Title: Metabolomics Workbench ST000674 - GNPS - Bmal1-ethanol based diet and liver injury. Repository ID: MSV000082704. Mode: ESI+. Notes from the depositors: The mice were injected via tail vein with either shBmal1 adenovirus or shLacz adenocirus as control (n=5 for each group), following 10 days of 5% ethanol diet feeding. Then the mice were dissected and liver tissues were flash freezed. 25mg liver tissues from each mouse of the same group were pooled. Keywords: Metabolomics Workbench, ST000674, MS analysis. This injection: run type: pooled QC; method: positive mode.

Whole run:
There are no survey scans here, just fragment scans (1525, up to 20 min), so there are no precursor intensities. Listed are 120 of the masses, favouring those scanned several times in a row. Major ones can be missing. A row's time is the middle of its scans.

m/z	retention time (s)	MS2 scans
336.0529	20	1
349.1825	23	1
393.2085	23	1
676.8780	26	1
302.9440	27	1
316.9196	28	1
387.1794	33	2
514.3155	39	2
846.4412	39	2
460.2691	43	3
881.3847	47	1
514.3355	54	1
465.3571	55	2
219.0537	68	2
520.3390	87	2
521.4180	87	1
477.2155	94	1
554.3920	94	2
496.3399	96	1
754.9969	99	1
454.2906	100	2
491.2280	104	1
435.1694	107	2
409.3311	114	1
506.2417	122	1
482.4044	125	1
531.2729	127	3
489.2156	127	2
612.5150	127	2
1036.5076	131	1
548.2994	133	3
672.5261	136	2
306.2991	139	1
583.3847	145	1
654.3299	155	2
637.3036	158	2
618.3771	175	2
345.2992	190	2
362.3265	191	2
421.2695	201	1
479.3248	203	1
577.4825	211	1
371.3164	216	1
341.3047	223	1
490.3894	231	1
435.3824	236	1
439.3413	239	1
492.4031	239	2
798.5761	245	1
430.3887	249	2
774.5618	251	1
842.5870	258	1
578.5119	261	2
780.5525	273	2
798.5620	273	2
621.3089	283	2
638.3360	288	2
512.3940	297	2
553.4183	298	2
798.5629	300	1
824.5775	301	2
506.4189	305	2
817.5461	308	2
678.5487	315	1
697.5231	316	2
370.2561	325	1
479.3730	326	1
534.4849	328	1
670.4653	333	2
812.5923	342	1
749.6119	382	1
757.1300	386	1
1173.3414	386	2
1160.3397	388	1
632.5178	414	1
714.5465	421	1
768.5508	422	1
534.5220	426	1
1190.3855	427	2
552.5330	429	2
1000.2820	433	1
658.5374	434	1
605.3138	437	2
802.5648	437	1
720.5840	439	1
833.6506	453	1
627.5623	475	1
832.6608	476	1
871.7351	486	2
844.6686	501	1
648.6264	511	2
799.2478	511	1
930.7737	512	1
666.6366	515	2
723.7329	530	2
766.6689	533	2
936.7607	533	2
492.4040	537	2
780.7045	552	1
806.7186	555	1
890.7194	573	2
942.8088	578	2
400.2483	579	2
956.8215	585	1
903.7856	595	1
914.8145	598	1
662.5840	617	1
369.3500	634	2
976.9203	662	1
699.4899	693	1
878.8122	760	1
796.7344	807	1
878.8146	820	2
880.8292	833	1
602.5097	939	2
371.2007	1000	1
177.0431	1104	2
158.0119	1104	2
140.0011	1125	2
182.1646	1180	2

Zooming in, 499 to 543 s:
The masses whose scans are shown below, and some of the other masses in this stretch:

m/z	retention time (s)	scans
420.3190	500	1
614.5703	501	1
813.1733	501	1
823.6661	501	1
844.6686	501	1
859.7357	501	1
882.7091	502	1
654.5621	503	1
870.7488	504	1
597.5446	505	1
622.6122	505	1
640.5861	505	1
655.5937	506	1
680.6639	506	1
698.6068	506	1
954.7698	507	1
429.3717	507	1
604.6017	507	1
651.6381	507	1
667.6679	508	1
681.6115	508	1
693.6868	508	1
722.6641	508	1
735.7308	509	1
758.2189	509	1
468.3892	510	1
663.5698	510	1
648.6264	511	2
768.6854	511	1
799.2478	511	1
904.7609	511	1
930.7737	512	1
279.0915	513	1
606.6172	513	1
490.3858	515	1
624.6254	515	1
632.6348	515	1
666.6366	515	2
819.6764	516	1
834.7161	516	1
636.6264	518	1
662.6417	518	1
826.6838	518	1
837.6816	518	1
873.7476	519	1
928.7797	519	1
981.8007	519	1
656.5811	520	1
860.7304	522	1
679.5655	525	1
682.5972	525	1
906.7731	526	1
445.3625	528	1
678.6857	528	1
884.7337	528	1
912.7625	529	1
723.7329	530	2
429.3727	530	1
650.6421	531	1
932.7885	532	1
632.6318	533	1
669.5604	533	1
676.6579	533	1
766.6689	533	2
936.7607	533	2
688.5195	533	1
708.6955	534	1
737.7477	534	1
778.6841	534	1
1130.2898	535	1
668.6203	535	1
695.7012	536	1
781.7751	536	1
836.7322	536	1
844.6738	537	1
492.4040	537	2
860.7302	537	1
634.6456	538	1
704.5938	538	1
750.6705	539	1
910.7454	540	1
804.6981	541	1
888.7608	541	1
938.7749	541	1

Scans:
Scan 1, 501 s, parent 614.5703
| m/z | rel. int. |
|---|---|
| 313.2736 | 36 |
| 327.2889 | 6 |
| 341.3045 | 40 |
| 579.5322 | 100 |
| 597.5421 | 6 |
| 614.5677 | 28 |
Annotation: Fragments are those of a diacylglycerol. Mass fits DG 16:0_18:0, C37H72O5, as [M+NH4]+.
Peak assignments: 313.2736 = C19H37O3+; 327.2889 = C20H39O3+; 341.3045 = C21H41O3+; 579.5322 = C37H71O4+ (H2O + NH3 lost); 597.5421 = C37H73O5+ (NH3 lost); 614.5677 = C37H76NO5+ precursor

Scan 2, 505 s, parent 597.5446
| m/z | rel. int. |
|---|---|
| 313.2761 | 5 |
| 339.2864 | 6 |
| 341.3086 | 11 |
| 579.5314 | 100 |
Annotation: Appears at about the same time as scan 1, and together they fit one molecule, C37H72O5, as [M+NH4]+ there and [M+H]+ here. So this ion is probably C37H73O5+.
Peak assignments: 313.2761 = C19H37O3+; 579.5314 = C37H71O4+ (H2O lost)

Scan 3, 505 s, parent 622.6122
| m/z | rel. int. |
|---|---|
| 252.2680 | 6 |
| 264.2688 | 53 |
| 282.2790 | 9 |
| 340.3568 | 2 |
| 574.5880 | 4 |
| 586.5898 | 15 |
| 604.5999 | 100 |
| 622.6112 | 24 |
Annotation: Lipid: Cer 18:1;O2/22:0 (C40H79NO3, [M+H]+).
Peak assignments: 252.2680 = C17H34N+; 264.2688 = C18H34N+; 282.2790 = C18H36NO+; 586.5898 = C40H76NO+ (2 H2O lost); 604.5999 = C40H78NO2+ (H2O lost); 622.6112 = C40H80NO3+ precursor

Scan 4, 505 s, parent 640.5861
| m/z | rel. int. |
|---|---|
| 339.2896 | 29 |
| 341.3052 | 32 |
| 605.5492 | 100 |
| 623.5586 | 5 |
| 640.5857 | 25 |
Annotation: Fragments are those of a diacylglycerol. Mass fits DG 18:0_18:1, C39H74O5, as [M+NH4]+. Double-bond positions are not determined.
Peak assignments: 339.2896 = C21H39O3+; 341.3052 = C21H41O3+; 605.5492 = C39H73O4+ (H2O + NH3 lost); 623.5586 = C39H75O5+ (NH3 lost); 640.5857 = C39H78NO5+ precursor

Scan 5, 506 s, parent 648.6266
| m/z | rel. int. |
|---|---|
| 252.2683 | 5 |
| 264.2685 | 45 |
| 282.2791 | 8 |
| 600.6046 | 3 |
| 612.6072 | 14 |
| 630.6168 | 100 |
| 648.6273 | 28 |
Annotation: Fragments are those of a ceramide. Mass fits Cer 18:1;O2/24:1, C42H81NO3, as [M+H]+.
Peak assignments: 252.2683 = C17H34N+; 264.2685 = C18H34N+; 282.2791 = C18H36NO+; 612.6072 = C42H78NO+ (2 H2O lost); 630.6168 = C42H80NO2+ (H2O lost); 648.6273 = C42H82NO3+ precursor

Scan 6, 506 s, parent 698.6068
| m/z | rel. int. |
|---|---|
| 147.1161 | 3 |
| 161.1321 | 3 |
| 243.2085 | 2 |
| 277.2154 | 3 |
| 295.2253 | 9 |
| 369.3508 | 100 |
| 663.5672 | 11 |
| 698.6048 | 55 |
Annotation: Ion formula C45H80NO4+; adduct and structure open. (p = 1.00). Likely class: Steroids and steroid derivatives.
Peak assignments: 295.2253 = C18H31O3+; 369.3508 = C27H45+; 663.5672 = C45H75O3+ (H2O + NH3 lost); 698.6048 = C45H80NO4+ precursor

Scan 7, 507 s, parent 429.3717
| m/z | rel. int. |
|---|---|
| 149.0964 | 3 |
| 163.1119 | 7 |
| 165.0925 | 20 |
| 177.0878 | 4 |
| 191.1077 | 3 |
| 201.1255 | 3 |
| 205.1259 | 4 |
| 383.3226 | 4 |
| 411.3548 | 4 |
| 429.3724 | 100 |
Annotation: Ion formula C29H49O2+; adduct and structure open. A better scan would help confirm this.

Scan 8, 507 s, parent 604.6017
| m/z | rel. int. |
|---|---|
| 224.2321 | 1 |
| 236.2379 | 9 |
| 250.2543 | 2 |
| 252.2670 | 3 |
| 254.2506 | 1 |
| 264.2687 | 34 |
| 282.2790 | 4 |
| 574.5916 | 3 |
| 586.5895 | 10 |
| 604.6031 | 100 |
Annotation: Appears at about the same time as scan 3, and the two masses fit one molecule, C40H79NO3, as [M+H]+ there and [M+H-H2O]+ here. That would make the ion C40H78NO2+.
Peak assignments: 236.2379 = C16H30N+; 250.2543 = C17H32N+; 264.2687 = C18H34N+; 282.2790 = C18H36NO+; 574.5916 = C39H76NO+ (CH2O lost); 586.5895 = C40H76NO+ (H2O lost); 604.6031 = C40H78NO2+ precursor

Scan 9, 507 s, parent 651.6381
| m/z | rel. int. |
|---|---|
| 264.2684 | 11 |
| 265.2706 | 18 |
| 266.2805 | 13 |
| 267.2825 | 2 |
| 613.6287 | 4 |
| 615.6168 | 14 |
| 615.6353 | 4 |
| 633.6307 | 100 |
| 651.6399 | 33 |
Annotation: Likely formula C41H82N2O3 ([M+H]+, ion C41H83N2O3+). (p = 0.95).
Peak assignments: 264.2684 = C18H34N+; 615.6168 = C41H79N2O+ (2 H2O lost); 633.6307 = C41H81N2O2+ (H2O lost); 651.6399 = C41H83N2O3+ precursor
Structure candidates for C41H82N2O3 [M+H]+, most likely first: CCCCCCCCCCCCCC=CC(O)C(CO)NC(=O)CCCCCCCCCCCCCCCCCCCCCCN (in silico) (0.15); CCCCCCCCCCCCCC=CC(O)C(CO)NC(=O)NCCCCCCCCCCCCCCCCCCCCCC (in silico) (0.06); other (0.79)

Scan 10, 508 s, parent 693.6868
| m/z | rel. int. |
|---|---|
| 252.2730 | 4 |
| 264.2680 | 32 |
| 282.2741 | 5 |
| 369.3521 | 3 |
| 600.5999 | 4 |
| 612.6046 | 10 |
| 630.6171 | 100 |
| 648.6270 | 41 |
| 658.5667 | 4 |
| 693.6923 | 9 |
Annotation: Likely inorganic or metal-containing ion. (p = 0.80)

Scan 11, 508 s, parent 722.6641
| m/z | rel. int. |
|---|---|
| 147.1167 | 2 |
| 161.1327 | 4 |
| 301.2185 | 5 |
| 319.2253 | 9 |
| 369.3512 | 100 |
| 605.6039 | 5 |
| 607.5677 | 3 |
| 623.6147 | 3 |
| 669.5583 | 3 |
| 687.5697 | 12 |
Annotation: Formula candidates: C45H88NO5+ 0.78. The first would be C45H84O5 as [M+NH4]+. Assuming C45H88NO5+: fragments: 605.6039 C44H77+, 369.3512 C27H45+, 319.2253 C20H31O3+, 301.2185 C20H29O2+. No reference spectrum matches.

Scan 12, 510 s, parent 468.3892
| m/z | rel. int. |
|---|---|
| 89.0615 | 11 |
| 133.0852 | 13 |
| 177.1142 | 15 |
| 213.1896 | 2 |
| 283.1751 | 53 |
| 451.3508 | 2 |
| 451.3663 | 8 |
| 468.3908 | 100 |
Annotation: Ion formula C24H54NO7+; adduct and structure open. (p = 1.00). Likely class: Organooxygen compounds.
Peak assignments: 283.1751 = C12H27O7+ (C12H27N lost); 451.3663 = C24H51O7+ (NH3 lost); 468.3908 = C24H54NO7+ precursor

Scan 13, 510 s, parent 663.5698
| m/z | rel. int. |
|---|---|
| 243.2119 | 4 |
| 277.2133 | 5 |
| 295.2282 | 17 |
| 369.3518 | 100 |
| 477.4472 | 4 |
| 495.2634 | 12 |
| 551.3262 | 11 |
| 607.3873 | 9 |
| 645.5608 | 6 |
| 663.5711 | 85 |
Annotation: Likely formula C45H74O3 ([M+H]+, ion C45H75O3+). (p = 0.95). Likely class: Steroids and steroid derivatives.
Peak assignments: 295.2282 = C18H31O3+; 369.3518 = C27H45+; 477.4472 = C35H57+ (C10H18O3 lost); 645.5608 = C45H73O2+ (H2O lost); 663.5711 = C45H75O3+ precursor
Structure candidates for C45H74O3 [M+H]+, most likely first: CCCCCc1oc(CCCCCCC(=O)OC2CCC3(C)C(=CCC4C3CCC3(C)C(C(C)CCCC(C)C)CCC43)C2)c(C)c1C (0.14); other (0.86)

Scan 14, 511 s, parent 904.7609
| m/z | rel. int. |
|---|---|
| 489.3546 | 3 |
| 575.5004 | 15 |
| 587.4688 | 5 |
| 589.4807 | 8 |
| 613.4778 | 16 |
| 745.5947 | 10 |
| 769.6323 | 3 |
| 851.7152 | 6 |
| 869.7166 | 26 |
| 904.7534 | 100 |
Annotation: No formula scored well. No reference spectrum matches.

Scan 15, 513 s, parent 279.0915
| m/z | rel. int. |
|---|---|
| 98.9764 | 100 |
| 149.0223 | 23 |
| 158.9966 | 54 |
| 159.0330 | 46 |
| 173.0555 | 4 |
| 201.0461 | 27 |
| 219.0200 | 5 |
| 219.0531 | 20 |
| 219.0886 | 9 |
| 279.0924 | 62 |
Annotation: Ion formula C18H16OP+; adduct and structure open. Much of the strong signal is not assigned to this ion.

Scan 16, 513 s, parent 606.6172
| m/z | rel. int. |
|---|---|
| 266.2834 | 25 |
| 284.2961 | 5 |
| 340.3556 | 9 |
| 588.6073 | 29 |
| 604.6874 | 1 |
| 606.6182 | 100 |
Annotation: Ion formula C40H80NO2+; adduct and structure open. (p = 1.00). Likely class: Sphingolipids.
Peak assignments: 266.2834 = C18H36N+; 284.2961 = C18H38NO+; 340.3556 = C22H46NO+; 588.6073 = C40H78NO+ (H2O lost); 606.6182 = C40H80NO2+ precursor

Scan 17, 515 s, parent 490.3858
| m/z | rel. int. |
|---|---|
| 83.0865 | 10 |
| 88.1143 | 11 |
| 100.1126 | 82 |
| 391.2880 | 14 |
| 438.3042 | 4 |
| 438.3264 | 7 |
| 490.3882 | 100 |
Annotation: Likely formula C30H51NO4 ([M+H]+, ion C30H52NO4+). (p = 0.86).
Peak assignments: 83.0865 = C6H11+; 100.1126 = C6H14N+; 490.3882 = C30H52NO4+ precursor

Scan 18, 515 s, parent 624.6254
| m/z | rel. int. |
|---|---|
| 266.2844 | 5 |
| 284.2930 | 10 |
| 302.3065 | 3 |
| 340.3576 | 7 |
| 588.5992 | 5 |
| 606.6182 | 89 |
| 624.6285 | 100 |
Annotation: [M+H]+ of Cer 40:0;O2, C40H81NO3. (p = 1.00).
Peak assignments: 266.2844 = C18H36N+; 340.3576 = C22H46NO+; 606.6182 = C40H80NO2+ (H2O lost); 624.6285 = C40H82NO3+ precursor

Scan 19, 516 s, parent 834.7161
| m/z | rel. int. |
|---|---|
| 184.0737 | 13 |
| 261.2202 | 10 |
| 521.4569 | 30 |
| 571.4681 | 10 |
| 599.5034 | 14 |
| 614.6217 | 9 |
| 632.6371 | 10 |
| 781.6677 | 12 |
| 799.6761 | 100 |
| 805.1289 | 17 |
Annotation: Best ion formula, uncertain: C51H96NO7+.

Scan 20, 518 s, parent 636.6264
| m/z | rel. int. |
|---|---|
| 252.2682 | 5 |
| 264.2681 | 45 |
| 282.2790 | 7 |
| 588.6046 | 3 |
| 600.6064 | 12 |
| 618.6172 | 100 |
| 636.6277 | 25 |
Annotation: [M+H]+ of Cer 18:1;O2/23:0, C41H81NO3 (rule-based lipid annotation).
Peak assignments: 252.2682 = C17H34N+; 264.2681 = C18H34N+; 282.2790 = C18H36NO+; 600.6064 = C41H78NO+ (2 H2O lost); 618.6172 = C41H80NO2+ (H2O lost); 636.6277 = C41H82NO3+ precursor

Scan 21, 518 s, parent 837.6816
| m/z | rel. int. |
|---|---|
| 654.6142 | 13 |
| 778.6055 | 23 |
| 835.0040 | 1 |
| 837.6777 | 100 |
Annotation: [M+Na]+ of SM 42:1;O2, C47H95N2O6P. (p = 0.94).
Peak assignments: 778.6055 = C44H86NNaO6P+ (C3H9N lost); 837.6777 = C47H95N2NaO6P+ precursor

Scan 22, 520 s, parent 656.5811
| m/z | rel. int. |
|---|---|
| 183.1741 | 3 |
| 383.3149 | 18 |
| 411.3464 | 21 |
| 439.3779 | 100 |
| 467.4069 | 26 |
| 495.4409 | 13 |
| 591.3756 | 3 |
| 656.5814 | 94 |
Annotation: triacylglycerol; TG 36:0; C39H74O6; [M+NH4]+. Only the total of carbons and double bonds is known.
Peak assignments: 383.3149 = C23H43O4+; 411.3464 = C25H47O4+; 439.3779 = C27H51O4+; 467.4069 = C29H55O4+ (C10H23NO2 lost); 495.4409 = C31H59O4+ (C8H19NO2 lost); 656.5814 = C39H78NO6+ precursor

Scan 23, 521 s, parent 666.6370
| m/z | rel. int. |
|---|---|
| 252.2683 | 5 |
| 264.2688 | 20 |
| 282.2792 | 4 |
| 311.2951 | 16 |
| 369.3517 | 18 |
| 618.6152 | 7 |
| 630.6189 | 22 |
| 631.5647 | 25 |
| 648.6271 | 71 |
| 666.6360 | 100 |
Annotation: [M+H]+ of Cer 42:1;O3, C42H83NO4. (p = 0.96).
Peak assignments: 252.2683 = C17H34N+; 264.2688 = C18H34N+; 282.2792 = C18H36NO+; 311.2951 = C20H39O2+; 618.6152 = C41H80NO2+ (CH4O2 lost); 630.6189 = C42H80NO2+ (2 H2O lost); 648.6271 = C42H82NO3+ (H2O lost); 666.6360 = C42H84NO4+ precursor

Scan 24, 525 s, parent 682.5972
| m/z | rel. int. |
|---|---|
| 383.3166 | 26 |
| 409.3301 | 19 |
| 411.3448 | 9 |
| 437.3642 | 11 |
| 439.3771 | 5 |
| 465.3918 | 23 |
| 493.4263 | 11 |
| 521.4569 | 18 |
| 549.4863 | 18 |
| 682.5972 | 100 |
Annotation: [M+NH4]+ of TG 38:1, C41H76O6 (rule-based lipid annotation).
Peak assignments: 383.3166 = C23H43O4+; 409.3301 = C25H45O4+; 411.3448 = C25H47O4+; 437.3642 = C27H49O4+; 439.3771 = C27H51O4+; 465.3918 = C29H53O4+; 493.4263 = C31H57O4+ (C10H23NO2 lost); 521.4569 = C33H61O4+ (C8H19NO2 lost); 549.4863 = C35H65O4+ (C6H15NO2 lost); 682.5972 = C41H80NO6+ precursor

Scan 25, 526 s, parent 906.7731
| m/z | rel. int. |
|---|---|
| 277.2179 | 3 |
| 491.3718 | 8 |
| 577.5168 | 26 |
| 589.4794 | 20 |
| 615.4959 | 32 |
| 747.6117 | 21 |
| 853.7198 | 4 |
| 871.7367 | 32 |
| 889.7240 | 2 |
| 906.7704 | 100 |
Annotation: Best ion formula, uncertain: C55H104NO8+.
Peak assignments: 277.2179 = C18H29O2+; 491.3718 = C30H51O5+; 577.5168 = C37H69O4+; 589.4794 = C37H65O5+; 747.6117 = C46H83O7+ (C9H21NO lost); 871.7367 = C55H99O7+ (H2O + NH3 lost); 906.7704 = C55H104NO8+ precursor

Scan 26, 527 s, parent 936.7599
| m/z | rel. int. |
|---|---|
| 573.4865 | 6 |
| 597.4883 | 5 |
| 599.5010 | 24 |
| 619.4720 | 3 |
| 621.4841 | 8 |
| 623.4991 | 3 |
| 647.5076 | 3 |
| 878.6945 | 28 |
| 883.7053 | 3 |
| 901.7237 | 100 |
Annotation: Best ion formula, uncertain: C59H102NO7+.
Peak assignments: 573.4865 = C37H65O4+; 597.4883 = C39H65O4+; 599.5010 = C39H67O4+; 621.4841 = C41H65O4+; 878.6945 = C56H94O7+•; 901.7237 = C59H97O6+ (H2O + NH3 lost)

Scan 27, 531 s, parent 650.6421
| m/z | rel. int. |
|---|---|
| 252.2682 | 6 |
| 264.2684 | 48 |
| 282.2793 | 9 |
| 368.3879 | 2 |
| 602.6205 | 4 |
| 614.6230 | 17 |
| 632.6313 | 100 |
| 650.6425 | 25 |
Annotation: ceramide; Cer 18:1;O2/24:0; C42H83NO3; [M+H]+.
Peak assignments: 252.2682 = C17H34N+; 264.2684 = C18H34N+; 282.2793 = C18H36NO+; 602.6205 = C41H80NO+ (CH4O2 lost); 614.6230 = C42H80NO+ (2 H2O lost); 632.6313 = C42H82NO2+ (H2O lost); 650.6425 = C42H84NO3+ precursor

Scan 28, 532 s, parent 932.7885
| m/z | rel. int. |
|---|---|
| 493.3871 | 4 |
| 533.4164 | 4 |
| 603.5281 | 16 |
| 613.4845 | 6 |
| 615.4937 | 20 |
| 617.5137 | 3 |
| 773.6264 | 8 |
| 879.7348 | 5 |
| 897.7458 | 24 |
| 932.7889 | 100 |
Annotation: Level 4: C57H106NO8+.
Peak assignments: 493.3871 = C30H53O5+; 617.5137 = C39H69O5+; 773.6264 = C48H85O7+ (C9H21NO lost); 932.7889 = C57H106NO8+ precursor

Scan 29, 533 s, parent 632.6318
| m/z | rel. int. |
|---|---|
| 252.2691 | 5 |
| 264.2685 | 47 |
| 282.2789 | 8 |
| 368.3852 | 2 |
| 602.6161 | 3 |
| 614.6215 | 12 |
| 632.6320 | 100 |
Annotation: Appears at about the same time as scan 27, and the two masses fit one molecule, C42H83NO3, as [M+H]+ there and [M+H-H2O]+ here. The ion is then C42H82NO2+.
Peak assignments: 252.2691 = C17H34N+; 264.2685 = C18H34N+; 282.2789 = C18H36NO+; 614.6215 = C42H80NO+ (H2O lost); 632.6320 = C42H82NO2+ precursor

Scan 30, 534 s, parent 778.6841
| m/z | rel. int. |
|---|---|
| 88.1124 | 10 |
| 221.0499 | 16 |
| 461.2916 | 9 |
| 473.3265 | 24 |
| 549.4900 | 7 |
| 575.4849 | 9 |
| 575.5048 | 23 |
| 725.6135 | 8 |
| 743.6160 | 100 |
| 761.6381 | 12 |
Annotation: Best ion formula, uncertain: C48H92NO6+. A better scan would help confirm this.

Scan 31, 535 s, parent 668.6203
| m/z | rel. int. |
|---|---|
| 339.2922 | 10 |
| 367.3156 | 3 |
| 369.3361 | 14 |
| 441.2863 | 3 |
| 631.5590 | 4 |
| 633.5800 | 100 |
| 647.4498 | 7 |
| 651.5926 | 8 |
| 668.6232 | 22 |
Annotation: Likely formula C41H78O5 ([M+NH4]+, ion C41H82NO5+). (p = 0.99). Likely class: Glycerolipids.
Peak assignments: 339.2922 = C24H37N+•; 369.3361 = C23H45O3+; 633.5800 = C41H77O4+ (H2O + NH3 lost); 651.5926 = C41H79O5+ (NH3 lost); 668.6232 = C41H82NO5+ precursor

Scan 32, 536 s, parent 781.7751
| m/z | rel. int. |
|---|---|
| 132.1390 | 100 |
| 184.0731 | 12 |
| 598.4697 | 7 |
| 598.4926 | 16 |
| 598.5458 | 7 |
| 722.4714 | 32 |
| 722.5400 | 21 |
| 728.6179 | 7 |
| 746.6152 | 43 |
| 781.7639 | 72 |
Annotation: By mass alone: 132.1390 C7H18NO+. No formula scored well. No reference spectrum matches.

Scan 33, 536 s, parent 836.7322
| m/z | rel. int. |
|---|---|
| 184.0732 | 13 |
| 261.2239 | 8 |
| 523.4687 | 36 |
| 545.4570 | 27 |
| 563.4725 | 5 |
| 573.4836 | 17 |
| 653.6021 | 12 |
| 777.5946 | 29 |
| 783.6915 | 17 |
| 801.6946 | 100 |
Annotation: Best ion formula, uncertain: C51H98NO7+.
Peak assignments: 783.6915 = C51H91O5+ (2 H2O + NH3 lost); 801.6946 = C51H93O6+ (H2O + NH3 lost)

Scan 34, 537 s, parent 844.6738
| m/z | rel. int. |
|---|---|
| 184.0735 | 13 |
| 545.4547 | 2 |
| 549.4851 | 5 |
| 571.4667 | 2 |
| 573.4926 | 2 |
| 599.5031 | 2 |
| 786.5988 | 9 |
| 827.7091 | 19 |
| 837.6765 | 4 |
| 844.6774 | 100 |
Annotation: Lipid: PC 40:1 (C48H94NO8P, [M+H]+). Only the total of carbons and double bonds is known.
Peak assignments: 184.0735 = C5H15NO4P+; 549.4851 = C35H65O4+; 786.5988 = C44H85NO8P+ (C4H10 lost); 844.6774 = C48H95NO8P+ precursor

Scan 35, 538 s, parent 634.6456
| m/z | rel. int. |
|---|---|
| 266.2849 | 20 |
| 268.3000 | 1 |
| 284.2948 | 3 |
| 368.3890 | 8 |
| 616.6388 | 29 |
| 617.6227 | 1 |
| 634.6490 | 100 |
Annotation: Ion formula C42H84NO2+; adduct and structure open. (p = 1.00).
Peak assignments: 266.2849 = C18H36N+; 284.2948 = C18H38NO+; 368.3890 = C24H50NO+; 616.6388 = C42H82NO+ (H2O lost); 634.6490 = C42H84NO2+ precursor

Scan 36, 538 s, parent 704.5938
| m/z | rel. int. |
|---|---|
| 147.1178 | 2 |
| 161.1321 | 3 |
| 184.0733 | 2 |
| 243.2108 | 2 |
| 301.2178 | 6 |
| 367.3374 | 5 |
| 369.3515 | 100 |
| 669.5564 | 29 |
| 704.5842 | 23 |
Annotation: [M+NH4]+ of CE 20:5;O, C47H74O3. (p = 0.94).
Peak assignments: 301.2178 = C20H29O2+; 367.3374 = C27H43+; 369.3515 = C27H45+; 669.5564 = C47H73O2+ (H2O + NH3 lost)

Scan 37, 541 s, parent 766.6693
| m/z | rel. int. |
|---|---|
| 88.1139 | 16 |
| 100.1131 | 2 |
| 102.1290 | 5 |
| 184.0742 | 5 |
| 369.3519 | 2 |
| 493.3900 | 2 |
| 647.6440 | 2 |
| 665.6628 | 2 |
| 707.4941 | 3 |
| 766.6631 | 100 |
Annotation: By mass alone: 100.1131 C6H14N+. No formula scored well. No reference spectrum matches.

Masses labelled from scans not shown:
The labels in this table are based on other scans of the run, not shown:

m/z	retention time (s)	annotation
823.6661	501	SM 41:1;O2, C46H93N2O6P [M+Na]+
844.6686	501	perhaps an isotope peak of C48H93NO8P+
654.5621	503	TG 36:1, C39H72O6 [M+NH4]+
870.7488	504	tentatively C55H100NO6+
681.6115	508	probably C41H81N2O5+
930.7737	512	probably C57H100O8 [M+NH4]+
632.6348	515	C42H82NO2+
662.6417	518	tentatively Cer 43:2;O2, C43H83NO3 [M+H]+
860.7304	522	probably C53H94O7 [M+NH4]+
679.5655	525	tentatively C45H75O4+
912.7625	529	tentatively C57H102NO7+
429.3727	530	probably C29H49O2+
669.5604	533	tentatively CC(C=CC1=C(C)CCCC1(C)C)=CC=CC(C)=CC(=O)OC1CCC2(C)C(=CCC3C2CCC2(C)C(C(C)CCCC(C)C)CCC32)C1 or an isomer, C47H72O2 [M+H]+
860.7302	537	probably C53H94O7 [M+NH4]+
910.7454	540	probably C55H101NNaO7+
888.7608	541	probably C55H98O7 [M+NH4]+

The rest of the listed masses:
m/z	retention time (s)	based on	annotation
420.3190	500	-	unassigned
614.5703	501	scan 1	DG 16:0_18:0, C37H72O5 [M+NH4]+
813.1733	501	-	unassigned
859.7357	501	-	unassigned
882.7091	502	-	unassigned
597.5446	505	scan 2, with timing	probably [M+H]+ of the molecule that gives 614.5703 (DG 16:0_18:0)
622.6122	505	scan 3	Cer 18:1;O2/22:0, C40H79NO3 [M+H]+
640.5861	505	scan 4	DG 18:0_18:1, C39H74O5 [M+NH4]+
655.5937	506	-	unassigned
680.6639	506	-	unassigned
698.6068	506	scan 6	C45H80NO4+
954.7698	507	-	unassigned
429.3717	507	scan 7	probably C29H49O2+
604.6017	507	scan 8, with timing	probably [M+H-H2O]+ of the molecule that gives 622.6122 (Cer 18:1;O2/22:0)
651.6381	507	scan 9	probably C41H82N2O3 [M+H]+
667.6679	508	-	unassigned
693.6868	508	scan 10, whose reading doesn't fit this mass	unassigned
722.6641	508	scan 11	unassigned
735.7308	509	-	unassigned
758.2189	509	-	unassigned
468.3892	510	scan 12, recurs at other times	C24H54NO7+ (perhaps background, or a peak's tail)
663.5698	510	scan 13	probably C45H74O3 [M+H]+
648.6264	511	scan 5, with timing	Cer 18:1;O2/24:1, C42H81NO3 [M+H]+, though it may just be [M+H-H2O]+ of the molecule that gives 666.6366 (Cer 42:1;O3)
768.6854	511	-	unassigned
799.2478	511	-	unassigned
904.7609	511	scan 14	unassigned
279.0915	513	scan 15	probably C18H16OP+ (the spectrum may be mixed)
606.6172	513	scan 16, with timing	probably [M+H-H2O]+ of the molecule that gives 624.6254 (Cer 40:0;O2)
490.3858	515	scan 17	probably C30H51NO4 [M+H]+
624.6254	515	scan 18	Cer 40:0;O2, C40H81NO3 [M+H]+
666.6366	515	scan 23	Cer 42:1;O3, C42H83NO4 [M+H]+
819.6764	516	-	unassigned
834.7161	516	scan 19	tentatively C51H96NO7+
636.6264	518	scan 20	Cer 18:1;O2/23:0, C41H81NO3 [M+H]+
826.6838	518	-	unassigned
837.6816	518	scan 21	SM 42:1;O2, C47H95N2O6P [M+Na]+
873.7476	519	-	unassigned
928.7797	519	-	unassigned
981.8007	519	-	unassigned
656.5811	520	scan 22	TG 36:0, C39H74O6 [M+NH4]+
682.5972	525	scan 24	TG 38:1, C41H76O6 [M+NH4]+
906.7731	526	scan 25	tentatively C55H104NO8+
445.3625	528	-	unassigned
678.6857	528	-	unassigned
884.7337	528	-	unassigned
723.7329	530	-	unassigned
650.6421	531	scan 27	Cer 18:1;O2/24:0, C42H83NO3 [M+H]+
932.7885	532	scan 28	C57H106NO8+
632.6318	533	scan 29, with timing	probably [M+H-H2O]+ of the molecule that gives 650.6421 (Cer 18:1;O2/24:0)
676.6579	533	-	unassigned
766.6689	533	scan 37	unassigned
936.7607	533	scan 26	tentatively C59H102NO7+
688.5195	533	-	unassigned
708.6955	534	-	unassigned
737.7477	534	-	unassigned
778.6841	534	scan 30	tentatively C48H92NO6+
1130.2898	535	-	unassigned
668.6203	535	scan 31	probably C41H78O5 [M+NH4]+
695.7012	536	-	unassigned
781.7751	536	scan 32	unassigned
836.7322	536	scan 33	tentatively C51H98NO7+
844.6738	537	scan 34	PC 40:1, C48H94NO8P [M+H]+
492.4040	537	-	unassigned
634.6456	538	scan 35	C42H84NO2+
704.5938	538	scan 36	CE 20:5;O, C47H74O3 [M+NH4]+
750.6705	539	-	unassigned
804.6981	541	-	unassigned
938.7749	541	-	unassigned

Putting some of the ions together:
- At 501 s, 2 masses probably come from one molecule, DG 16:0_18:0 (C37H72O5): 614.5703 [M+NH4]+ and 597.5446 [M+H]+.
- At 505 s, 2 masses probably come from one molecule, Cer 18:1;O2/22:0 (C40H79NO3): 622.6122 [M+H]+ and 604.6017 [M+H-H2O]+.
- At 515 s, 2 masses probably come from one molecule, Cer 40:0;O2 (C40H81NO3): 624.6254 [M+H]+ and 606.6172 [M+H-H2O]+.
- At 531 s, 2 masses probably come from one molecule, Cer 18:1;O2/24:0 (C42H83NO3): 650.6421 [M+H]+ and 632.6318 [M+H-H2O]+.